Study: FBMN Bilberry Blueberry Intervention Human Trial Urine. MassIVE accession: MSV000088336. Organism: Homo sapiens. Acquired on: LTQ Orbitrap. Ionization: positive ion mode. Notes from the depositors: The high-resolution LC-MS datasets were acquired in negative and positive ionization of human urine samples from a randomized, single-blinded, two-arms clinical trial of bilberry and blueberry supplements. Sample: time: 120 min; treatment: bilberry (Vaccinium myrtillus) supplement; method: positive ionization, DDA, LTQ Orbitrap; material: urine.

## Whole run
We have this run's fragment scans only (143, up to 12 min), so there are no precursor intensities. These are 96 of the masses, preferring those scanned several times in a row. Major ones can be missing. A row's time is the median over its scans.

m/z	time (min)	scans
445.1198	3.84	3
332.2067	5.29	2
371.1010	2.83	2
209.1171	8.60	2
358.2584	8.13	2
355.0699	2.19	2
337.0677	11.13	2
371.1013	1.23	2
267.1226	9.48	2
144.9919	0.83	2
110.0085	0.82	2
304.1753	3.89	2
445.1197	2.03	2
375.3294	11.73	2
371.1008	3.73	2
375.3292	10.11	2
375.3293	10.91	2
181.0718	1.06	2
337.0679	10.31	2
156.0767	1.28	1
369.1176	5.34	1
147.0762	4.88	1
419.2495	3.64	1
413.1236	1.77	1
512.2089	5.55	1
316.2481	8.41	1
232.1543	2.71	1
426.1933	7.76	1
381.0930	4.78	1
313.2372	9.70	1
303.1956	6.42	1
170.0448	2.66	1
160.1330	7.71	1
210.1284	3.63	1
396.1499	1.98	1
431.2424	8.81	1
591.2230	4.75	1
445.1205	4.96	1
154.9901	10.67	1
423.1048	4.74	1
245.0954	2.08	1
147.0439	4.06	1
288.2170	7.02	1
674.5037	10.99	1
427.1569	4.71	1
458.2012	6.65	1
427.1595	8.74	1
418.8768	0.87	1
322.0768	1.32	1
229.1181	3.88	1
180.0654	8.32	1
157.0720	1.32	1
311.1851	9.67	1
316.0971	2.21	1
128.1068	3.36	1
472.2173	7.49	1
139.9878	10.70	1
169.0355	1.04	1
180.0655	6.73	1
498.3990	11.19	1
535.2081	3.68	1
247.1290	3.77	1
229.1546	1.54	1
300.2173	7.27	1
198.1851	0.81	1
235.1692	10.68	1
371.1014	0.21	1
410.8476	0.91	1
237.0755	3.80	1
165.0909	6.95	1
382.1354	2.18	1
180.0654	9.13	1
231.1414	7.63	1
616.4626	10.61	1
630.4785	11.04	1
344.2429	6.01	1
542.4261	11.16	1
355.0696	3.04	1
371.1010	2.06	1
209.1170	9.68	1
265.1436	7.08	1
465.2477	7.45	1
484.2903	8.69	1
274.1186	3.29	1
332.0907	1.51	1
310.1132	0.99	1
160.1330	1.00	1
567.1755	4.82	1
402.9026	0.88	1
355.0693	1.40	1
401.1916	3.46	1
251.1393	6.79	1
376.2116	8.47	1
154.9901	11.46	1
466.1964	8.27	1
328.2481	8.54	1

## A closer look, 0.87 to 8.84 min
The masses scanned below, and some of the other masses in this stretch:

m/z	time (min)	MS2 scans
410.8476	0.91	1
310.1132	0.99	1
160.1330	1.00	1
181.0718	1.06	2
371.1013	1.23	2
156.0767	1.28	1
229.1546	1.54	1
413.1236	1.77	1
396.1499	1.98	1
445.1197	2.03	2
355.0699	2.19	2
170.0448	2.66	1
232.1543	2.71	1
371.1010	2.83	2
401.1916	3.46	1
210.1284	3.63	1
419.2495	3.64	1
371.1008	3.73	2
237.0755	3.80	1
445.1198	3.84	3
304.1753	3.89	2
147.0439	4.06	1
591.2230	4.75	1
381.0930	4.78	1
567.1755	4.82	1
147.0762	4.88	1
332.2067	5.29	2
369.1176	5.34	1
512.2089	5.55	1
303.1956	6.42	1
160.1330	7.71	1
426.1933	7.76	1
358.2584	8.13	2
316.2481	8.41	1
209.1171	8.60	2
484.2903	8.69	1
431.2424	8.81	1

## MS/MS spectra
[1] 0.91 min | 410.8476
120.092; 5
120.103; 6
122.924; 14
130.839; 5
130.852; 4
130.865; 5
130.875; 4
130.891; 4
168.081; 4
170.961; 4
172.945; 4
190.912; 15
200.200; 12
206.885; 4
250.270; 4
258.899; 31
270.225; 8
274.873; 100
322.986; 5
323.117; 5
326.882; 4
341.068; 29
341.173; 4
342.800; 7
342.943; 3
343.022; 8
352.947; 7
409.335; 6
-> Likely inorganic or metal-containing ion. (p = 0.65)

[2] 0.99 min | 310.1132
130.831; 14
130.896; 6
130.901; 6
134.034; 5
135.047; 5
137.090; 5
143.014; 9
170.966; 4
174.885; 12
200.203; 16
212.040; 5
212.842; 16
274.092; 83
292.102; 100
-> [M+H]+ of C11H19NO9; a weak lead is N-acetylneuraminate, CC(=O)NC1C(O)CC(O)(C(=O)O)OC1C(O)C(O)CO or something close to it. (p = 0.60). Class: Organooxygen compounds.
Peak formulas, by exact mass: 292.102: C11H18NO8+ | 274.092: C11H16NO7+ | 212.040: C5H10NO8+
Candidates for C11H19NO9 [M+H]+, with the chance of each: N-acetylneuraminate, CC(=O)NC1C(O)CC(O)(C(=O)O)OC1C(O)C(O)CO 39% | Aceneuramic acid, CC(=O)NC(C(O)CC(=O)C(=O)O)C(O)C(O)C(O)CO 13% | CC(=O)NC(C(O)C(O)CO)C1OC(O)(C(=O)O)CC1O 9% | not listed 39%

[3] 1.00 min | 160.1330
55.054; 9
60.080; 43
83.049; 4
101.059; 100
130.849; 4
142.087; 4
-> The ion is C8H18NO2+. (p = 1.00).
Peak formulas, by exact mass: 101.059: C5H9O2+ | 83.049: C5H7O+ | 60.080: C3H10N+ | 55.054: C4H7+

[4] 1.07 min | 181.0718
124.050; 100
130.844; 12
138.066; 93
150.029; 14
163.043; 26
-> Likely formula C7H8N4O2 ([M+H]+, ion C7H9N4O2+). (p = 0.98).
Peak formulas, by exact mass: 150.029: C6H4N3O2+ | 138.066: C6H8N3O+ | 124.050: C5H6N3O+
Candidates for C7H8N4O2 [M+H]+, with the chance of each: 1-methyl-8-methylidene-7,9-dihydro-3H-purine-2,6-dione, C=C1Nc2[nH]c(=O)n(C)c(=O)c2N1 8% | Paraxanthine, Cn1c(O)nc2ncn(C)c2c1=O 7% | 1,9-dimethyl-3H-purine-2,6-dione, Cn1c(=O)[nH]c2c(ncn2C)c1=O 5% | 1-methyl-4a,8a-dihydropteridine-2,4-dione, CN1C(=O)NC(=O)C2N=CC=NC21 5% | not listed 75%

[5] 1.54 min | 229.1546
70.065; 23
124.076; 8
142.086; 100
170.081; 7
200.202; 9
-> Likely formula C11H20N2O3 ([M+H]+, ion C11H21N2O3+). (p = 0.90). Class: Carboxylic acids and derivatives.
Peak formulas, by exact mass: 170.081: C8H12NO3+ | 142.086: C7H12NO2+ | 124.076: C7H10NO+ | 70.065: C4H8N+

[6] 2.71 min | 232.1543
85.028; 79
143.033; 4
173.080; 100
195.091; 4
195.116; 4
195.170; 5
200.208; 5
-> The ion is C11H22NO4+. (p = 1.00).
Peak formulas, by exact mass: 173.080: C8H13O4+ | 85.028: C4H5O2+

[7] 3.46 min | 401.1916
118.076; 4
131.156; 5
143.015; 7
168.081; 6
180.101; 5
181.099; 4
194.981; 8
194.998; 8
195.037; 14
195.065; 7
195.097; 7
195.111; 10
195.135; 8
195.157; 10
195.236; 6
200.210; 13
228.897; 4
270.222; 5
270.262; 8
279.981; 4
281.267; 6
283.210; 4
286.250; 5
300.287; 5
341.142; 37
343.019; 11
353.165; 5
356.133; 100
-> Best ion formula, uncertain: C18H29N2O8+. (p = 0.57).
Peak formulas, by exact mass: 356.133: C16H22NO8+ | 195.111: C10H15N2O2+ | 195.097: C6H15N2O5+ | 195.065: C10H11O4+ | 180.101: C10H14NO2+ | 168.081: C12H10N+

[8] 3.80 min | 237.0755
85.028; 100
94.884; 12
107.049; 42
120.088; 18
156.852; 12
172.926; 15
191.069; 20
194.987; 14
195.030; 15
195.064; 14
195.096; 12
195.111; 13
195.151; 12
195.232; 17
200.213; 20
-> The ion is C12H13O5+. (p = 0.96).
Peak formulas, by exact mass: 195.064: C10H11O4+ | 191.069: C11H11O3+ | 107.049: C7H7O+ | 85.028: C4H5O2+
Candidates for C12H12O5 [M+H]+, with the chance of each: O=C1OC2COC(c3ccccc3)OC2C1O 13% | CC1CC(=O)c2c(CC(=O)O)cc(O)cc2O1 6% | 2-oxo-2-(2,2,6-trimethyl-1,3-benzodioxol-5-yl)acetic acid, Cc1cc2c(cc1C(=O)C(=O)O)OC(C)(C)O2 4% | (2-acetyloxy-4-formyl-5-methylphenyl) acetate, CC(=O)Oc1cc(C)c(C=O)cc1OC(C)=O 3% | not listed 74%

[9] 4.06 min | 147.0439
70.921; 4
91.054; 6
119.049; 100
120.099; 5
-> The ion is C9H7O2+. (p = 1.00).
Peak formulas, by exact mass: 119.049: C8H7O+ | 91.054: C7H7+

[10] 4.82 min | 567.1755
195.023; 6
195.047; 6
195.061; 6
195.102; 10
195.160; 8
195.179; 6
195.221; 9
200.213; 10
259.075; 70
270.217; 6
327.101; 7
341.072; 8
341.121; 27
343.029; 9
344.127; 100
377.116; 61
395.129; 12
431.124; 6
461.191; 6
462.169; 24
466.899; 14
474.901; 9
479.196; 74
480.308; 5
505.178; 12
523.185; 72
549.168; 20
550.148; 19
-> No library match. Candidate ion formulas, none certain: C24H31N4O10S+, score 0.25. Losses from the precursor: NH3 to 550.148, CO2 to 523.185.

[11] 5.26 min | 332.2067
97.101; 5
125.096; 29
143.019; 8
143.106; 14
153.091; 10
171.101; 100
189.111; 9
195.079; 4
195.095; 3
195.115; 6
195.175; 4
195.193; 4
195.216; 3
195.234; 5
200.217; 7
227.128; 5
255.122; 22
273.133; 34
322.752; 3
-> The ion is C16H30NO6+. (p = 1.00).
Peak formulas, by exact mass: 273.133: C13H21O6+ | 255.122: C13H19O5+ | 227.128: C12H19O4+ | 189.111: C9H17O4+ | 171.101: C9H15O3+ | 153.091: C9H13O2+ | 143.106: C8H15O2+ | 125.096: C8H13O+ | 97.101: C7H13+

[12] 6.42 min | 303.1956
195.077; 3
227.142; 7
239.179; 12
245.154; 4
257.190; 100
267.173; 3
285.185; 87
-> Likely formula C19H26O3 ([M+H]+, ion C19H27O3+). (p = 0.89).
Peak formulas, by exact mass: 285.185: C19H25O2+ | 257.190: C18H25O+ | 239.179: C18H23+ | 227.142: C16H19O+

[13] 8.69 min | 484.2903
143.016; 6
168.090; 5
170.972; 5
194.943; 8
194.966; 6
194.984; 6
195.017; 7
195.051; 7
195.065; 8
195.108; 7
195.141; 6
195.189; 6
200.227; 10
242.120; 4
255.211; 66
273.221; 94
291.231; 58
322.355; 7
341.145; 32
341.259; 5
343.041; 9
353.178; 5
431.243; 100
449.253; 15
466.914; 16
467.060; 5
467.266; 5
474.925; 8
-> The ion is C25H42NO8+. (p = 1.00). Class: Steroids and steroid derivatives.
Peak formulas, by exact mass: 449.253: C25H37O7+ | 431.243: C25H35O6+ | 341.145: C16H23NO7+• | 291.231: C19H31O2+ | 273.221: C19H29O+ | 255.211: C19H27+ | 195.065: C10H11O4+

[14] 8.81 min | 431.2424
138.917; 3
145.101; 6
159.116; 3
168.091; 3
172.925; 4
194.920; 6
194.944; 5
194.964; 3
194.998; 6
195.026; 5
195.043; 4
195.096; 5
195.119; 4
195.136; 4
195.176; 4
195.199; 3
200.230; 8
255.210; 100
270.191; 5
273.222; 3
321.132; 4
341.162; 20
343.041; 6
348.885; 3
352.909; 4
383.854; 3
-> The ion is C25H35O6+. (p = 0.93).
Peak formulas, by exact mass: 321.132: C17H21O6+ | 255.210: C19H27+ | 145.101: C11H13+

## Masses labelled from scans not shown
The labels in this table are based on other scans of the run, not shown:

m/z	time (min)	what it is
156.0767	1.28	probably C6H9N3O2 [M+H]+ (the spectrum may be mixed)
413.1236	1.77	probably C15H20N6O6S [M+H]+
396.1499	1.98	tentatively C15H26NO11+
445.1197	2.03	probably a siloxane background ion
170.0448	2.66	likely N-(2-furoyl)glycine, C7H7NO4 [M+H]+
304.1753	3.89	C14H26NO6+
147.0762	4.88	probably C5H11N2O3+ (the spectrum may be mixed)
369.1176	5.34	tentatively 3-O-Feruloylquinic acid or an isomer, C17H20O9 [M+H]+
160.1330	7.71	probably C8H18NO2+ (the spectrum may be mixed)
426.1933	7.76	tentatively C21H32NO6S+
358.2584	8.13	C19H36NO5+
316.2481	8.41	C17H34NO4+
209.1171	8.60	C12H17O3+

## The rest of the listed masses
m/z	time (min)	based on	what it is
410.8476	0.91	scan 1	probably an inorganic or metal-containing ion
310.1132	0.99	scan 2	tentatively N-acetylneuraminate or an isomer, C11H19NO9 [M+H]+
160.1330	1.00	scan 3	C8H18NO2+
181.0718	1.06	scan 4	probably C7H8N4O2 [M+H]+
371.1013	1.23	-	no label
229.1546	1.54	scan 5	probably C11H20N2O3 [M+H]+
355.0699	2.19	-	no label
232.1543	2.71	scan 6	C11H22NO4+
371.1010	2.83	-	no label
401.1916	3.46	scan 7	tentatively C18H29N2O8+
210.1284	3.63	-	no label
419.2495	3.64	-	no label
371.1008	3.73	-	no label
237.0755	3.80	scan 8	C12H13O5+
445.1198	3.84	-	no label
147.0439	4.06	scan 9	C9H7O2+
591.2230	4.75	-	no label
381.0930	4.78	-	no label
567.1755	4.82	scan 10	no label
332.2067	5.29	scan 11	C16H30NO6+
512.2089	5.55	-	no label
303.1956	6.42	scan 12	probably C19H26O3 [M+H]+
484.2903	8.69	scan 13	C25H42NO8+
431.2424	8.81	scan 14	C25H35O6+